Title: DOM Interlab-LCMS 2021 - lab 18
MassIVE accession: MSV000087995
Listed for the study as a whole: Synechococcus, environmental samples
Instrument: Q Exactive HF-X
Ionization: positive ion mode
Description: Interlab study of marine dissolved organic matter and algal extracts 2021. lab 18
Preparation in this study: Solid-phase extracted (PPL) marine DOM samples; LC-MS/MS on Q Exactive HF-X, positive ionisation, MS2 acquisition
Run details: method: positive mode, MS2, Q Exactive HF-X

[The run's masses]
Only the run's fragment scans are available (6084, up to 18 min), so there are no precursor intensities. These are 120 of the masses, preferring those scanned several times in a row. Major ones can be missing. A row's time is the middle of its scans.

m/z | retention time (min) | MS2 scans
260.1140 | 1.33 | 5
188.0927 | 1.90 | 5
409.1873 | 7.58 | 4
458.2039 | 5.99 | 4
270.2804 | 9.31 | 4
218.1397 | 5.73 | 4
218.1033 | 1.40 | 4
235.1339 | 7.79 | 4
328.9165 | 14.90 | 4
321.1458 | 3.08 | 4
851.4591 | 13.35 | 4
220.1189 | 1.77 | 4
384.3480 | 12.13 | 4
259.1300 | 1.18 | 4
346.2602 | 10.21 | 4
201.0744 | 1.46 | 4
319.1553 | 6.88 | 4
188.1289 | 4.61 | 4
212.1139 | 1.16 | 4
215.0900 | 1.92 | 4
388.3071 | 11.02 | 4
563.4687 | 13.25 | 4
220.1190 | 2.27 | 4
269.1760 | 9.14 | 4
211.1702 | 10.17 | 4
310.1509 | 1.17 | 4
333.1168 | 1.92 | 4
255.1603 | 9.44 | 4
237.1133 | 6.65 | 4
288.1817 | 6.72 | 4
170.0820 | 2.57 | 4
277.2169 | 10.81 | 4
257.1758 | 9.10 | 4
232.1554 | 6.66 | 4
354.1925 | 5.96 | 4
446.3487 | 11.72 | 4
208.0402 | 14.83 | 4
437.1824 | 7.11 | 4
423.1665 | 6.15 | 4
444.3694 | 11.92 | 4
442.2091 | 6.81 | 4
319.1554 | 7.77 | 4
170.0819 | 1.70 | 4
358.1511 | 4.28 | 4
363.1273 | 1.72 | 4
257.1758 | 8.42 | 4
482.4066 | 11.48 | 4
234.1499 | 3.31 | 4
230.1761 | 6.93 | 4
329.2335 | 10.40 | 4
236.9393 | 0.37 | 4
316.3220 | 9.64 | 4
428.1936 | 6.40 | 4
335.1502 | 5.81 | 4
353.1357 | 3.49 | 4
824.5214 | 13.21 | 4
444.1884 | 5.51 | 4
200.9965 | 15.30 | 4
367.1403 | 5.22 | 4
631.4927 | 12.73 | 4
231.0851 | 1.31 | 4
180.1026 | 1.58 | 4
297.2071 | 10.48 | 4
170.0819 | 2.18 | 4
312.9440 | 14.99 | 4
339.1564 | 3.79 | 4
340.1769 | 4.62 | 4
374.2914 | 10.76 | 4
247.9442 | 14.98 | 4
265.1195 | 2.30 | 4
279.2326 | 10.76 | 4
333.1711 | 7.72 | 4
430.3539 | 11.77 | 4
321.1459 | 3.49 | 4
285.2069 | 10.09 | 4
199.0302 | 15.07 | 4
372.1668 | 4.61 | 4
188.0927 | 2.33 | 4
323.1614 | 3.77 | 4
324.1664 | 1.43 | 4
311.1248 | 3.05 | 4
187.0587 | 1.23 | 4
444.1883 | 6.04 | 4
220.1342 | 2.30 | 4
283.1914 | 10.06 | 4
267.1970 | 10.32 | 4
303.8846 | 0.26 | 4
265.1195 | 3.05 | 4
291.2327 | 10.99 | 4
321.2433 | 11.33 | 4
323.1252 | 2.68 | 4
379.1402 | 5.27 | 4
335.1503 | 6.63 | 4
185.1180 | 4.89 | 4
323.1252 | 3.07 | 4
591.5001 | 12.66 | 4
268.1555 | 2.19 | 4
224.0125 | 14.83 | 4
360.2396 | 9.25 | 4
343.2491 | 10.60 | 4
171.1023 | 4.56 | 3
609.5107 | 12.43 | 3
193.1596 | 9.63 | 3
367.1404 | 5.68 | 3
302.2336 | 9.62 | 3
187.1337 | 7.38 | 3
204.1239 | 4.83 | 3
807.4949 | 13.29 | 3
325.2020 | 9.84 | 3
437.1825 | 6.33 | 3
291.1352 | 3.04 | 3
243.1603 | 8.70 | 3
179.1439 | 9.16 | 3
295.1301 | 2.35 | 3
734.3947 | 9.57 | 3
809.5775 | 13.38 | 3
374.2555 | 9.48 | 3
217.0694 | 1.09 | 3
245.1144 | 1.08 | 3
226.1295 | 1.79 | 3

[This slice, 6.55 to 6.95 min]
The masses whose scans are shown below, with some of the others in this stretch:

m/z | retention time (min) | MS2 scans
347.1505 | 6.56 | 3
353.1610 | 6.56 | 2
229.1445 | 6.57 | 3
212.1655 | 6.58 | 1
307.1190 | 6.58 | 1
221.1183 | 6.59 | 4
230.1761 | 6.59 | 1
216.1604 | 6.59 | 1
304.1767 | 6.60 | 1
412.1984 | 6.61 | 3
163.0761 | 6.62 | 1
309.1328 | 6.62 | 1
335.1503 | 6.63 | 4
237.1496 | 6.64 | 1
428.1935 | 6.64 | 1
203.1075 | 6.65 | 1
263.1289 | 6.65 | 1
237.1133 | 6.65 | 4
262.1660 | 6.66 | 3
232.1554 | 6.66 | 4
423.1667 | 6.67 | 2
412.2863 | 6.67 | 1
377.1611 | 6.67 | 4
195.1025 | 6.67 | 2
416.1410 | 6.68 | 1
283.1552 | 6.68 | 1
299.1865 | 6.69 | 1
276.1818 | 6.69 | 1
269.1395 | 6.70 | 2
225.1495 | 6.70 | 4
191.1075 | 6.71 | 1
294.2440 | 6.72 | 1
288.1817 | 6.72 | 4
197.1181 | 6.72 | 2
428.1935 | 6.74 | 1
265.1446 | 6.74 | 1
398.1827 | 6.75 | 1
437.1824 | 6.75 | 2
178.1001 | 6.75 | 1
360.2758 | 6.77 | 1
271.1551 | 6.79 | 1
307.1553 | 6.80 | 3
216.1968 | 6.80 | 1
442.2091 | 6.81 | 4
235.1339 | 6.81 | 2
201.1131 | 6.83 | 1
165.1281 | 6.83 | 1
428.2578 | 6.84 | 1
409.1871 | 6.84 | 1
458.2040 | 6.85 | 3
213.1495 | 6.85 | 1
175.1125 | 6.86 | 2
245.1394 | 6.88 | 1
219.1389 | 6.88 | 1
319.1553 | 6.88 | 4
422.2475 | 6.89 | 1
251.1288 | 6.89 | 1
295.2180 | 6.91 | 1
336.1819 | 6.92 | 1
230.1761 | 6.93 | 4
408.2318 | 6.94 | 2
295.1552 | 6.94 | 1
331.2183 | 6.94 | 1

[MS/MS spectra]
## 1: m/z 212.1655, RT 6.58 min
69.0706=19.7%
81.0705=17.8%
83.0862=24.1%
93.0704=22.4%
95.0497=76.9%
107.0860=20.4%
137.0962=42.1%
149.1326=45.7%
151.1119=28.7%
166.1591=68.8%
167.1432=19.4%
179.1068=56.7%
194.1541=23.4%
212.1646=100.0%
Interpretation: The ion is C12H22NO2+.
Peak formulas, by exact mass: 212.1646 C12H22NO2+ precursor | 194.1541 C12H20NO+ (loss of H2O) | 167.1432 C11H19O+ (loss of CH3NO) | 166.1591 C11H20N+ (loss of CH2O2) | 151.1119 C10H15O+ (loss of C2H7NO) | 149.1326 C11H17+ (loss of CH5NO2) | 137.0962 C9H13O+ (loss of C3H9NO) | 107.0860 C8H11+ (loss of C4H11NO2) | 95.0497 C6H7O+ (loss of C6H15NO) | 93.0704 C7H9+ (loss of C5H13NO2) | 83.0862 C6H11+ (loss of C6H11NO2) | 81.0705 C6H9+ (loss of C6H13NO2) | 69.0706 C5H9+ (loss of C7H13NO2)

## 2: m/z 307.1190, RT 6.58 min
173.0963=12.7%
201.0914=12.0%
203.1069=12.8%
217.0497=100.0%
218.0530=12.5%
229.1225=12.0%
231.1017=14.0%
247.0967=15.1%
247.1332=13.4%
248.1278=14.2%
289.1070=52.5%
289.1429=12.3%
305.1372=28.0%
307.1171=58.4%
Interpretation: C16H19O6+; most likely C16H18O6 as [M+H]+. No structure assigned.
Peak formulas, by exact mass: 307.1171 C16H19O6+ precursor | 289.1070 C16H17O5+ (loss of H2O) | 247.0967 C14H15O4+ (loss of C2H4O2) | 231.1017 C14H15O3+ (loss of C2H4O3) | 229.1225 C15H17O2+ (loss of CH2O4) | 217.0497 C12H9O4+ (loss of C4H10O2) | 203.1069 C13H15O2+ (loss of C3H4O4) | 201.0914 C13H13O2+ (loss of C3H6O4) | 173.0963 C12H13O+ (loss of C4H6O5)

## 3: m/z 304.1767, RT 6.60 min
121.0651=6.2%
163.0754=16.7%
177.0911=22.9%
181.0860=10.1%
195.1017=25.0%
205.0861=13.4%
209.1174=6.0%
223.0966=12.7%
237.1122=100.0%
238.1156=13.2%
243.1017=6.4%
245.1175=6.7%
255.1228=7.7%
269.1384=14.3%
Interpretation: C14H26NO6+; most likely C14H22O6 as [M+NH4]+. No structure assigned.
Peak formulas, by exact mass: 269.1384 C14H21O5+ (loss of H2O + NH3) | 255.1228 C13H19O5+ | 237.1122 C13H17O4+ | 223.0966 C12H15O4+ | 209.1174 C12H17O3+ | 205.0861 C12H13O3+ | 195.1017 C11H15O3+ | 177.0911 C11H13O2+ | 163.0754 C10H11O2+ | 121.0651 C8H9O+

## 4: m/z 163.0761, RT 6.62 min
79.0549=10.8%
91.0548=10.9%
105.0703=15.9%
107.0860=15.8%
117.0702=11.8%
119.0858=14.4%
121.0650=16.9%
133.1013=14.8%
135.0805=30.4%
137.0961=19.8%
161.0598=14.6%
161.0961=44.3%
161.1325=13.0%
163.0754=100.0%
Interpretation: The ion is C10H11O2+.
Peak formulas, by exact mass: 163.0754 C10H11O2+ precursor | 135.0805 C9H11O+ (loss of CO) | 121.0650 C8H9O+ (loss of C2H2O) | 119.0858 C9H11+ (loss of CO2) | 117.0702 C9H9+ (loss of CH2O2) | 107.0860 C8H11+ (loss of C2O2) | 105.0703 C8H9+ (loss of C2H2O2) | 91.0548 C7H7+ (loss of C3H4O2) | 79.0549 C6H7+ (loss of C4H4O2)

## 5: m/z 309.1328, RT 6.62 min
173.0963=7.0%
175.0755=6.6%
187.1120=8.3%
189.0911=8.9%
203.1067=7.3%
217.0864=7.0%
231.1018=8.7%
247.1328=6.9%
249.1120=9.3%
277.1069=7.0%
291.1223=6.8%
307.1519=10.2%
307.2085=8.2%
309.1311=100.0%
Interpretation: Elutes with scan 3, and together they fit one molecule, C14H22O6, as [M+NH4]+ there and [M+Na]+ here. That would make the ion C14H22NaO6+.
Peak formulas, by exact mass: 309.1311 C14H22NaO6+ precursor | 291.1223 C14H20NaO5+ (loss of H2O) | 277.1069 C13H18NaO5+ (loss of CH4O) | 249.1120 C14H17O4+ | 231.1018 C14H15O3+ | 217.0864 C13H13O3+ | 203.1067 C13H15O2+ | 189.0911 C12H13O2+ | 187.1120 C13H15O+ | 175.0755 C11H11O2+ | 173.0963 C12H13O+

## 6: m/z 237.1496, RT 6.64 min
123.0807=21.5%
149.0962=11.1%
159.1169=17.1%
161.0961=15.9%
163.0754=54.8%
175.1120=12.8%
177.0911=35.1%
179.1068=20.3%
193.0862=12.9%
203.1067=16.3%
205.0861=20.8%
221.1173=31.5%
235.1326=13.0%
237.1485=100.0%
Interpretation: The ion is C14H21O3+.
Peak formulas, by exact mass: 237.1485 C14H21O3+ precursor | 221.1173 C13H17O3+ (loss of CH4) | 203.1067 C13H15O2+ | 193.0862 C11H13O3+ (loss of C3H8) | 179.1068 C11H15O2+ (loss of C3H6O) | 177.0911 C11H13O2+ (loss of C3H8O) | 175.1120 C12H15O+ (loss of C2H6O2) | 163.0754 C10H11O2+ (loss of C4H10O) | 161.0961 C11H13O+ (loss of C3H8O2) | 159.1169 C12H15+ (loss of C2H6O3) | 149.0962 C10H13O+ (loss of C4H8O2) | 123.0807 C8H11O+ (loss of C6H10O2)

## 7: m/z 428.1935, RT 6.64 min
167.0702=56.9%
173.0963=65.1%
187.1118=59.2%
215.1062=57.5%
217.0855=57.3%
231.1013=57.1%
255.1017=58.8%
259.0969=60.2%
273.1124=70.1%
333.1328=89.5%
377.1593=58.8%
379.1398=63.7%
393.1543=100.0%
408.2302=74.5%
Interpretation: Tentative composition C20H30NO9+.
Peak formulas, by exact mass: 393.1543 C20H25O8+ (loss of H2O + NH3) | 379.1398 C19H23O8+ | 333.1328 C18H21O6+ | 231.1013 C14H15O3+ (loss of C6H15NO6) | 217.0855 C13H13O3+ | 215.1062 C14H15O2+ | 187.1118 C13H15O+ | 173.0963 C12H13O+ | 167.0702 C9H11O3+

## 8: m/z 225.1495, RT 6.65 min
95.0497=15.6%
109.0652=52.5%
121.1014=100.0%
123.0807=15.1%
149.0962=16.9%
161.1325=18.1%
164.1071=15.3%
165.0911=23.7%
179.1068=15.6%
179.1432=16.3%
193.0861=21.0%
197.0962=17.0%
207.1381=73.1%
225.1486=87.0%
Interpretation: The ion is C13H21O3+.
Peak formulas, by exact mass: 225.1486 C13H21O3+ precursor | 207.1381 C13H19O2+ (loss of H2O) | 179.1432 C12H19O+ (loss of CH2O2) | 179.1068 C11H15O2+ (loss of C2H6O) | 165.0911 C10H13O2+ (loss of C3H8O) | 161.1325 C12H17+ (loss of CH2O2 + H2O) | 149.0962 C10H13O+ (loss of C3H8O2) | 123.0807 C8H11O+ (loss of C5H10O2) | 121.1014 C9H13+ (loss of C4H8O3) | 109.0652 C7H9O+ (loss of C6H12O2) | 95.0497 C6H7O+ (loss of C7H14O2)

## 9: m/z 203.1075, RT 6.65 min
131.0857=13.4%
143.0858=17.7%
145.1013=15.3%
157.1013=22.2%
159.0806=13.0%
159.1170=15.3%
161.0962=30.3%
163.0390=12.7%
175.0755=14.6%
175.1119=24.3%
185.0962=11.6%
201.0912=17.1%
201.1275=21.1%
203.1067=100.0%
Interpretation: The ion is C13H15O2+.
Peak formulas, by exact mass: 203.1067 C13H15O2+ precursor | 185.0962 C13H13O+ (loss of H2O) | 175.1119 C12H15O+ (loss of CO) | 175.0755 C11H11O2+ (loss of C2H4) | 161.0962 C11H13O+ (loss of C2H2O) | 159.1170 C12H15+ (loss of CO2) | 159.0806 C11H11O+ (loss of C2H4O) | 157.1013 C12H13+ (loss of CH2O2) | 145.1013 C11H13+ (loss of C2H2O2) | 143.0858 C11H11+ (loss of C2H4O2) | 131.0857 C10H11+ (loss of C3H4O2)

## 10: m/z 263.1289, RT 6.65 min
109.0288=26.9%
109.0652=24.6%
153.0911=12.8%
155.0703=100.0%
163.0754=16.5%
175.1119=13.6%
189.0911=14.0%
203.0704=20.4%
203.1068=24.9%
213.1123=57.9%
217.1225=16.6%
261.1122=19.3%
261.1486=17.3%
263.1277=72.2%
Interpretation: The ion is C15H19O4+.
Peak formulas, by exact mass: 263.1277 C15H19O4+ precursor | 217.1225 C14H17O2+ (loss of CH2O2) | 213.1123 C11H17O4+ (loss of C4H2) | 203.1068 C13H15O2+ (loss of C2H4O2) | 203.0704 C12H11O3+ (loss of C3H8O) | 189.0911 C12H13O2+ (loss of C3H6O2) | 175.1119 C12H15O+ (loss of C3H4O3) | 163.0754 C10H11O2+ (loss of C5H8O2) | 155.0703 C8H11O3+ (loss of C7H8O) | 153.0911 C9H13O2+ (loss of C6H6O2) | 109.0652 C7H9O+ (loss of C8H10O3) | 109.0288 C6H5O2+ (loss of C9H14O2)

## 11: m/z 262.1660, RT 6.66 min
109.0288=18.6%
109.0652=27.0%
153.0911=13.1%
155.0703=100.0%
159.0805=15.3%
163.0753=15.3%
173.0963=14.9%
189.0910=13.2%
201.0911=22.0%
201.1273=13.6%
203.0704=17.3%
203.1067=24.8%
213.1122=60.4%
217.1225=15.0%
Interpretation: The ion is C12H24NO5+. This scan alone may not settle the call.

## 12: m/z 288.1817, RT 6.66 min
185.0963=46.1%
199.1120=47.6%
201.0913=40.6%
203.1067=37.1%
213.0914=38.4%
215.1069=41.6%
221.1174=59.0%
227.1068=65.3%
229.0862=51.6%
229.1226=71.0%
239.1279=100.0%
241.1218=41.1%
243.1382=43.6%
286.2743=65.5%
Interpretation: C14H26NO5+; most likely C14H22O5 as [M+NH4]+. No structure assigned.

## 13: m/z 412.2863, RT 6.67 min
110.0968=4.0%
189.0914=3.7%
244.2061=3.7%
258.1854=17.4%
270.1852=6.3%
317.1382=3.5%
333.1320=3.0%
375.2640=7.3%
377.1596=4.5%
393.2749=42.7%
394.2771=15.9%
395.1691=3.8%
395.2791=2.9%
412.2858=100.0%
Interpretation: Tentative composition C26H38NO3+.

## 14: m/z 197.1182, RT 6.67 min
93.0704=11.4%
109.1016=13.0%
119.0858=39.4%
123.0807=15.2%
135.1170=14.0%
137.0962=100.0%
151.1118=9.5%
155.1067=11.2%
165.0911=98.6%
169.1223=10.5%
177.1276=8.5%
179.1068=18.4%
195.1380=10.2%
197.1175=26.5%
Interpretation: The ion is C11H17O3+.
Peak formulas, by exact mass: 197.1175 C11H17O3+ precursor | 179.1068 C11H15O2+ (loss of H2O) | 169.1223 C10H17O2+ (loss of CO) | 165.0911 C10H13O2+ (loss of CH4O) | 155.1067 C9H15O2+ (loss of C2H2O) | 151.1118 C10H15O+ (loss of CH2O2) | 137.0962 C9H13O+ (loss of C2H4O2) | 135.1170 C10H15+ (loss of CH2O3) | 123.0807 C8H11O+ (loss of C3H6O2) | 119.0858 C9H11+ (loss of C2H6O3) | 109.1016 C8H13+ (loss of C3H4O3) | 93.0704 C7H9+ (loss of C4H8O3)

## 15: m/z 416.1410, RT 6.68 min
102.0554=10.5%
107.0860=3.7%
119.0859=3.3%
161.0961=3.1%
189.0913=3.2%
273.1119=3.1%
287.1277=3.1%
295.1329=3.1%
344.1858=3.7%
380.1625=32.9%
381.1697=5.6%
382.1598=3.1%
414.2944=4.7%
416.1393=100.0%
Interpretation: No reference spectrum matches. Formula: undetermined. Neutral losses: HCl to 380.1625. Small ions: 119.0859 C9H11+, 107.0860 C8H11+, 102.0554 C4H8NO2+.

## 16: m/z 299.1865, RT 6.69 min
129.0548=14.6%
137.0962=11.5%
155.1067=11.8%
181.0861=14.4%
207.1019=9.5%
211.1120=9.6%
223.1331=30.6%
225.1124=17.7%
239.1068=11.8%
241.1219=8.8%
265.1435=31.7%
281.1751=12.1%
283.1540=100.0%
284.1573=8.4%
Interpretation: C16H27O5+; most likely C16H26O5 as [M+H]+. No structure assigned.
Peak formulas, by exact mass: 283.1540 C15H23O5+ (loss of CH4) | 281.1751 C16H25O4+ (loss of H2O) | 265.1435 C15H21O4+ | 225.1124 C12H17O4+ (loss of C4H10O) | 223.1331 C13H19O3+ (loss of C3H8O2) | 211.1120 C15H15O+ | 181.0861 C10H13O3+ (loss of C6H14O2) | 155.1067 C9H15O2+ (loss of C7H12O3) | 137.0962 C9H13O+ (loss of C7H14O4) | 129.0548 C6H9O3+ (loss of C10H18O2)

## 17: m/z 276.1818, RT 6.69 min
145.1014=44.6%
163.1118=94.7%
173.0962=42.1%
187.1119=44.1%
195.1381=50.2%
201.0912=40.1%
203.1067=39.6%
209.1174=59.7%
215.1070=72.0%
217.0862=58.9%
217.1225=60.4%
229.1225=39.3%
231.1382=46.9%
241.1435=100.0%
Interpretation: Tentative composition C13H26NO5+.

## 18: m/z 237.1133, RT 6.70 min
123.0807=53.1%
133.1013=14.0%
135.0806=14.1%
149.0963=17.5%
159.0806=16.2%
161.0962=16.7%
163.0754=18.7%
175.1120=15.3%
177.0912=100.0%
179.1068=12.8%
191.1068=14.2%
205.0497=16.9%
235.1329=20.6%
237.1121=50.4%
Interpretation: The ion is C13H17O4+.
Peak formulas, by exact mass: 237.1121 C13H17O4+ precursor | 191.1068 C12H15O2+ (loss of CH2O2) | 179.1068 C11H15O2+ (loss of C2H2O2) | 177.0912 C11H13O2+ (loss of C2H4O2) | 175.1120 C12H15O+ (loss of CH2O3) | 163.0754 C10H11O2+ (loss of C3H6O2) | 161.0962 C11H13O+ (loss of C2H4O3) | 159.0806 C11H11O+ (loss of C2H6O3) | 149.0963 C10H13O+ (loss of C3H4O3) | 135.0806 C9H11O+ (loss of C4H6O3) | 133.1013 C10H13+ (loss of C3H4O4) | 123.0807 C8H11O+ (loss of C5H6O3)

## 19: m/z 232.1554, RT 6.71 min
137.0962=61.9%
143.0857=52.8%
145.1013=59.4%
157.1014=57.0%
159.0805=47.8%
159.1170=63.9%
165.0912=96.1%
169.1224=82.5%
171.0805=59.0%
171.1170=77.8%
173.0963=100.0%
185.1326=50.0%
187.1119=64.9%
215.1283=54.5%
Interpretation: C11H22NO4+; most likely C11H18O4 as [M+NH4]+. No structure assigned.

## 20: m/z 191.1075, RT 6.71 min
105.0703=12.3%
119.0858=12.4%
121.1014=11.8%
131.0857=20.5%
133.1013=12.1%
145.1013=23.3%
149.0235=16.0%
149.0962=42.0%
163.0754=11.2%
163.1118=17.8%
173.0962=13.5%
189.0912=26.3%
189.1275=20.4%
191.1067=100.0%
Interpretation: The ion is C12H15O2+.
Peak formulas, by exact mass: 191.1067 C12H15O2+ precursor | 173.0962 C12H13O+ (loss of H2O) | 163.1118 C11H15O+ (loss of CO) | 163.0754 C10H11O2+ (loss of C2H4) | 149.0962 C10H13O+ (loss of C2H2O) | 145.1013 C11H13+ (loss of CH2O2) | 133.1013 C10H13+ (loss of C2H2O2) | 131.0857 C10H11+ (loss of C2H4O2) | 121.1014 C9H13+ (loss of C3H2O2) | 119.0858 C9H11+ (loss of C3H4O2) | 105.0703 C8H9+ (loss of C4H6O2)

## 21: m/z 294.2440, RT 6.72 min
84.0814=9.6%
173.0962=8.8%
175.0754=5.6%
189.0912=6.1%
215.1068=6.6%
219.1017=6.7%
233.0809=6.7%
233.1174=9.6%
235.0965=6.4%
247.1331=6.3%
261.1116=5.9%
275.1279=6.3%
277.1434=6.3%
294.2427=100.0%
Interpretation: The ion is C18H32NO2+.

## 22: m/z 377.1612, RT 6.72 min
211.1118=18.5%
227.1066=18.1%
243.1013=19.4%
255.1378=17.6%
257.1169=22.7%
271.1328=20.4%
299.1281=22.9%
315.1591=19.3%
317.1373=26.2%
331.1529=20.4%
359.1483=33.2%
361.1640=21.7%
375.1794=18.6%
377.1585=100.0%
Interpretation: C20H25O7+; most likely C20H24O7 as [M+H]+. No structure assigned.
Peak formulas, by exact mass: 377.1585 C20H25O7+ precursor | 359.1483 C20H23O6+ (loss of H2O) | 315.1591 C19H23O4+ (loss of CH2O3) | 299.1281 C18H19O4+ (loss of C2H6O3) | 271.1328 C17H19O3+ (loss of C3H6O4) | 257.1169 C16H17O3+ (loss of C4H8O4) | 255.1378 C17H19O2+ (loss of C3H6O5) | 243.1013 C15H15O3+ (loss of C5H10O4) | 227.1066 C15H15O2+ (loss of C5H10O5) | 211.1118 C15H15O+ (loss of C5H10O6)

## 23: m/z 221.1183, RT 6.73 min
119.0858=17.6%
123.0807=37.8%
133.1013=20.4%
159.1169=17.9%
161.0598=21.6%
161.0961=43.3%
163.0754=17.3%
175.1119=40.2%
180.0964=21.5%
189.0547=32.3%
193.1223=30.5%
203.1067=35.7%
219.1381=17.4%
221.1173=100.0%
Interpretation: The ion is C13H17O3+.
Peak formulas, by exact mass: 221.1173 C13H17O3+ precursor | 203.1067 C13H15O2+ (loss of H2O) | 193.1223 C12H17O2+ (loss of CO) | 175.1119 C12H15O+ (loss of CH2O2) | 163.0754 C10H11O2+ (loss of C3H6O) | 161.0961 C11H13O+ (loss of C2H4O2) | 161.0598 C10H9O2+ (loss of C3H8O) | 159.1169 C12H15+ (loss of CH2O3) | 133.1013 C10H13+ (loss of C3H4O3) | 123.0807 C8H11O+ (loss of C5H6O2) | 119.0858 C9H11+ (loss of C4H6O3)

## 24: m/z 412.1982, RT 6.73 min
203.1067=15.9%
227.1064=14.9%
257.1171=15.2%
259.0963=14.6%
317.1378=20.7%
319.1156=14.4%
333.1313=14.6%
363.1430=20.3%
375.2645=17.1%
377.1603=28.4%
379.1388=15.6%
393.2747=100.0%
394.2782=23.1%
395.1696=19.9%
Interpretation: C20H30NO8+; most likely C20H26O8 as [M+NH4]+. No structure assigned.
Peak formulas, by exact mass: 395.1696 C20H27O8+ (loss of NH3) | 377.1603 C20H25O7+ (loss of H2O + NH3) | 317.1378 C18H21O5+ | 203.1067 C13H15O2+

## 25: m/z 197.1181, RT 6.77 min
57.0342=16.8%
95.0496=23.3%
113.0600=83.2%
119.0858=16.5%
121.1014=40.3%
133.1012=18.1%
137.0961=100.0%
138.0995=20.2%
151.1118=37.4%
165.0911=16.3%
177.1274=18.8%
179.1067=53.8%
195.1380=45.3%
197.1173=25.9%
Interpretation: The ion is C11H17O3+.
Peak formulas, by exact mass: 197.1173 C11H17O3+ precursor | 179.1067 C11H15O2+ (loss of H2O) | 165.0911 C10H13O2+ (loss of CH4O) | 151.1118 C10H15O+ (loss of CH2O2) | 137.0961 C9H13O+ (loss of C2H4O2) | 133.1012 C10H13+ (loss of CH2O2 + H2O) | 121.1014 C9H13+ (loss of C2H4O3) | 119.0858 C9H11+ (loss of C2H6O3) | 113.0600 C6H9O2+ (loss of C5H8O) | 95.0496 C6H7O+ (loss of C5H10O2) | 57.0342 C3H5O+ (loss of C8H12O2)

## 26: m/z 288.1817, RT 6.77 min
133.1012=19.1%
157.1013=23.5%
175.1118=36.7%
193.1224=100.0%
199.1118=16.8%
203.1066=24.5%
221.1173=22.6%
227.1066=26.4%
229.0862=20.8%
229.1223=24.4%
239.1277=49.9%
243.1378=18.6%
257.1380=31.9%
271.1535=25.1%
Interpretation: C14H26NO5+; most likely C14H22O5 as [M+NH4]+. No structure assigned.
Peak formulas, by exact mass: 271.1535 C14H23O5+ (loss of NH3) | 257.1380 C13H21O5+ (loss of CH5N) | 239.1277 C13H19O4+ | 221.1173 C13H17O3+ | 203.1066 C13H15O2+ | 199.1118 C14H15O+ | 193.1224 C12H17O2+ | 175.1118 C12H15O+ | 157.1013 C12H13+ | 133.1012 C10H13+

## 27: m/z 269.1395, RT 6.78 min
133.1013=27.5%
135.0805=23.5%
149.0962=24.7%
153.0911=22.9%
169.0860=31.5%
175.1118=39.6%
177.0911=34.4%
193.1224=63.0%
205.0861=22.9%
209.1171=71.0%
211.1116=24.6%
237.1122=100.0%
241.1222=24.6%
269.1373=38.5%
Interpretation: C14H21O5+; most likely C14H20O5 as [M+H]+. No structure assigned.
Peak formulas, by exact mass: 269.1373 C14H21O5+ precursor | 237.1122 C13H17O4+ (loss of CH4O) | 209.1171 C12H17O3+ (loss of C2H4O2) | 205.0861 C12H13O3+ | 193.1224 C12H17O2+ (loss of C2H4O3) | 177.0911 C11H13O2+ (loss of C3H8O3) | 175.1118 C12H15O+ (loss of C2H6O4) | 169.0860 C9H13O3+ (loss of C5H8O2) | 153.0911 C9H13O2+ (loss of C5H8O3) | 149.0962 C10H13O+ (loss of C4H8O4) | 135.0805 C9H11O+ (loss of C5H10O4) | 133.1013 C10H13+ (loss of C4H8O5)

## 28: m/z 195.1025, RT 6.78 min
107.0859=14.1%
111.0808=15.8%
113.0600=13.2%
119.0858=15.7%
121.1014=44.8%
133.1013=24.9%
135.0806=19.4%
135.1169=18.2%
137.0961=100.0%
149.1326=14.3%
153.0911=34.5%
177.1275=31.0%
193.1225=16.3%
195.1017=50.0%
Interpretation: C11H15O3+; most likely C11H14O3 as [M+H]+. No structure assigned.
Peak formulas, by exact mass: 195.1017 C11H15O3+ precursor | 153.0911 C9H13O2+ (loss of C2H2O) | 137.0961 C9H13O+ (loss of C2H2O2) | 135.0806 C9H11O+ (loss of C2H4O2) | 133.1013 C10H13+ (loss of CH2O3) | 121.1014 C9H13+ (loss of C2H2O3) | 119.0858 C9H11+ (loss of C2H4O3) | 113.0600 C6H9O2+ (loss of C5H6O) | 111.0808 C7H11O+ (loss of C4H4O2) | 107.0859 C8H11+ (loss of C3H4O3)

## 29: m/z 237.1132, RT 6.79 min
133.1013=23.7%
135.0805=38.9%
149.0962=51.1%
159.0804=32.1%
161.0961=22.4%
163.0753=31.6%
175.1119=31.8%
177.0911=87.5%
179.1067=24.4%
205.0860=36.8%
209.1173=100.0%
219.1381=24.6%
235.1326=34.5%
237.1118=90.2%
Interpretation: The ion is C13H17O4+.
Peak formulas, by exact mass: 237.1118 C13H17O4+ precursor | 209.1173 C12H17O3+ (loss of CO) | 205.0860 C12H13O3+ (loss of CH4O) | 179.1067 C11H15O2+ (loss of C2H2O2) | 177.0911 C11H13O2+ (loss of C2H4O2) | 175.1119 C12H15O+ (loss of CH2O3) | 163.0753 C10H11O2+ (loss of C3H6O2) | 161.0961 C11H13O+ (loss of C2H4O3) | 159.0804 C11H11O+ (loss of C2H6O3) | 149.0962 C10H13O+ (loss of C3H4O3) | 135.0805 C9H11O+ (loss of C4H6O3) | 133.1013 C10H13+ (loss of C3H4O4)

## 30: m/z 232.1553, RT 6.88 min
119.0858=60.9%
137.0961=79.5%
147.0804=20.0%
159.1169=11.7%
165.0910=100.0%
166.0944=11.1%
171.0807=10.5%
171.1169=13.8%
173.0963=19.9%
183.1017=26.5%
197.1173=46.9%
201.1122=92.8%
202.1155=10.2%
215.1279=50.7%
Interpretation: C11H22NO4+; most likely C11H18O4 as [M+NH4]+. No structure assigned.
Peak formulas, by exact mass: 215.1279 C11H19O4+ (loss of NH3) | 201.1122 C10H17O4+ (loss of CH5N) | 197.1173 C11H17O3+ (loss of H2O + NH3) | 183.1017 C10H15O3+ | 165.0910 C10H13O2+ | 147.0804 C10H11O+ | 137.0961 C9H13O+ | 119.0858 C9H11+

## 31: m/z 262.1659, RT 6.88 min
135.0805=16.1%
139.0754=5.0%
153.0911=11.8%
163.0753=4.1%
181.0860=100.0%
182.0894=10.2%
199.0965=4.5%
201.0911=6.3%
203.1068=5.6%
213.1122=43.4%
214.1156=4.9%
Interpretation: C12H24NO5+; most likely C12H20O5 as [M+NH4]+. No structure assigned.
Peak formulas, by exact mass: 213.1122 C11H17O4+ | 199.0965 C10H15O4+ | 181.0860 C10H13O3+ | 163.0753 C10H11O2+ | 153.0911 C9H13O2+ | 139.0754 C8H11O2+ | 135.0805 C9H11O+

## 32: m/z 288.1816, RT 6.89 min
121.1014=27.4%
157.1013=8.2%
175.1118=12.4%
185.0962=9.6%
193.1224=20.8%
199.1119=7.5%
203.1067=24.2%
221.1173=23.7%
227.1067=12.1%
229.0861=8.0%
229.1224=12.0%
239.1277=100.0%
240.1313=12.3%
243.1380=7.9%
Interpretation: C14H26NO5+; most likely C14H22O5 as [M+NH4]+. No structure assigned.
Peak formulas, by exact mass: 239.1277 C13H19O4+ | 221.1173 C13H17O3+ | 203.1067 C13H15O2+ | 199.1119 C14H15O+ | 193.1224 C12H17O2+ | 185.0962 C13H13O+ | 175.1118 C12H15O+ | 157.1013 C12H13+ | 121.1014 C9H13+ (loss of C5H13NO5)

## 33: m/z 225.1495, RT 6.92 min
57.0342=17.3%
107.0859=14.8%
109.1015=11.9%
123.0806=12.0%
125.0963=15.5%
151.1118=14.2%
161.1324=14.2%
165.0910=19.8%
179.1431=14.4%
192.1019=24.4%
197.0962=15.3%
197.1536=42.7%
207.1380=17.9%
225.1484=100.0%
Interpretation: C13H21O3+; most likely C13H20O3 as [M+H]+. No structure assigned.
Peak formulas, by exact mass: 225.1484 C13H21O3+ precursor | 207.1380 C13H19O2+ (loss of H2O) | 197.1536 C12H21O2+ (loss of CO) | 179.1431 C12H19O+ (loss of CH2O2) | 165.0910 C10H13O2+ (loss of C3H8O) | 161.1324 C12H17+ (loss of CH2O2 + H2O) | 151.1118 C10H15O+ (loss of C3H6O2) | 125.0963 C8H13O+ (loss of C5H8O2) | 123.0806 C8H11O+ (loss of C5H10O2) | 109.1015 C8H13+ (loss of C5H8O3) | 107.0859 C8H11+ (loss of C5H10O3) | 57.0342 C3H5O+ (loss of C10H16O2)

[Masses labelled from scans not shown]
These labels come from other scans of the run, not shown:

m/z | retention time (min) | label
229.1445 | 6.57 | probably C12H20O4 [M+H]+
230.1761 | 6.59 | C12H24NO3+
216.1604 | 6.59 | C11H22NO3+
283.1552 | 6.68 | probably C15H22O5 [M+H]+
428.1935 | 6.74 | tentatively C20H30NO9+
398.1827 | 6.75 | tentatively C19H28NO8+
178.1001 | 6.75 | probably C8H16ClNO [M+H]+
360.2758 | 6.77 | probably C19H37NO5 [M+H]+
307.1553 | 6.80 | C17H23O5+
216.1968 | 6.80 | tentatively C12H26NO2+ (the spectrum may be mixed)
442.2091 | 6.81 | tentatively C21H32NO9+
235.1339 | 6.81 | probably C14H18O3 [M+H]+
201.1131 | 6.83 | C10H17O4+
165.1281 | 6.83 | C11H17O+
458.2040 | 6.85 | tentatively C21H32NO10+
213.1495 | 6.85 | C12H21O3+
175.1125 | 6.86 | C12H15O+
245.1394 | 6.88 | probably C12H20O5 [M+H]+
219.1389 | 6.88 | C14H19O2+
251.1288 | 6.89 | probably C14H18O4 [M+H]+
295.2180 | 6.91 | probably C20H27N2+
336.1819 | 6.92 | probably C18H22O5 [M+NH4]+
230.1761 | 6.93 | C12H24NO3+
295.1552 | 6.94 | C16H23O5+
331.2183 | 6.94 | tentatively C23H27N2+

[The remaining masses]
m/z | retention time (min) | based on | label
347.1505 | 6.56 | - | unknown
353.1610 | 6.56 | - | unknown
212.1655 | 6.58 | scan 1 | C12H22NO2+
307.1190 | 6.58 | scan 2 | probably C16H18O6 [M+H]+
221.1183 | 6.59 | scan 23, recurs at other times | C13H17O3+ (perhaps background, or a peak's tail)
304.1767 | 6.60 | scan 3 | probably C14H22O6 [M+NH4]+
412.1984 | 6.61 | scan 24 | probably C20H26O8 [M+NH4]+
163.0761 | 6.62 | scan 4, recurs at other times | C10H11O2+ (perhaps background, or a peak's tail)
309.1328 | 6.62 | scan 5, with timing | probably [M+Na]+ of the molecule that gives 304.1767 (C14H22O6)
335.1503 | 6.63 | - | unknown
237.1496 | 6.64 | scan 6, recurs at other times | C14H21O3+ (perhaps background, or a peak's tail)
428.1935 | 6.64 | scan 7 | tentatively C20H30NO9+
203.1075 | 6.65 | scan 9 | C13H15O2+
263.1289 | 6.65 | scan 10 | C15H19O4+
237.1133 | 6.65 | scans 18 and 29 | C13H17O4+
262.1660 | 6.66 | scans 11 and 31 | probably C12H20O5 [M+NH4]+
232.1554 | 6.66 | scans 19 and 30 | probably C11H18O4 [M+NH4]+
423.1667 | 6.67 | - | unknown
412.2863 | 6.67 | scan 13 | tentatively C26H38NO3+
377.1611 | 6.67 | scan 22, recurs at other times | probably C20H24O7 [M+H]+ (perhaps background, or a peak's tail)
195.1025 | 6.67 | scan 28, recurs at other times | probably C11H14O3 [M+H]+ (perhaps background, or a peak's tail)
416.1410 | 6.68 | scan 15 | unknown
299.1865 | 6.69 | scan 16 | probably C16H26O5 [M+H]+
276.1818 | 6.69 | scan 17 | tentatively C13H26NO5+
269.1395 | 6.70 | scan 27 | probably C14H20O5 [M+H]+
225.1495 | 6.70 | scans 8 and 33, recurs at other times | probably C13H20O3 [M+H]+ (perhaps background, or a peak's tail)
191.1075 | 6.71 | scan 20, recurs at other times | C12H15O2+ (perhaps background, or a peak's tail)
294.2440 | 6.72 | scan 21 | probably C18H32NO2+
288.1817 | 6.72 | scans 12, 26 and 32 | probably C14H22O5 [M+NH4]+
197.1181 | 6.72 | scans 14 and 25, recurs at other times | C11H17O3+ (perhaps background, or a peak's tail)
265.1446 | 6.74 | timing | probably [M+H-H2O]+ of the molecule that gives 283.1552 (C15H22O5)
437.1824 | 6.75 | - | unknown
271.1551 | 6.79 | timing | probably [M+H]+ of the molecule that gives 288.1817 (C14H22O5)
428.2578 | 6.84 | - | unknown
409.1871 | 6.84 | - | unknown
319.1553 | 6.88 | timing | probably [M+H]+ of the molecule that gives 336.1819 (C18H22O5)
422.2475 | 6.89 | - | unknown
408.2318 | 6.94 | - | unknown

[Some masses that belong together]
- At 6.60 min, 2 masses probably come from one molecule, C14H22O6: 304.1767 [M+NH4]+ and 309.1328 [M+Na]+.
- At 6.68 min, 2 masses probably come from one molecule, C15H22O5: 283.1552 [M+H]+ and 265.1446 [M+H-H2O]+.
- At 6.72 min, 2 masses probably come from one molecule, C14H22O5: 288.1817 [M+NH4]+ and 271.1551 [M+H]+.
- At 6.92 min, 2 masses probably come from one molecule, C18H22O5: 336.1819 [M+NH4]+ and 319.1553 [M+H]+.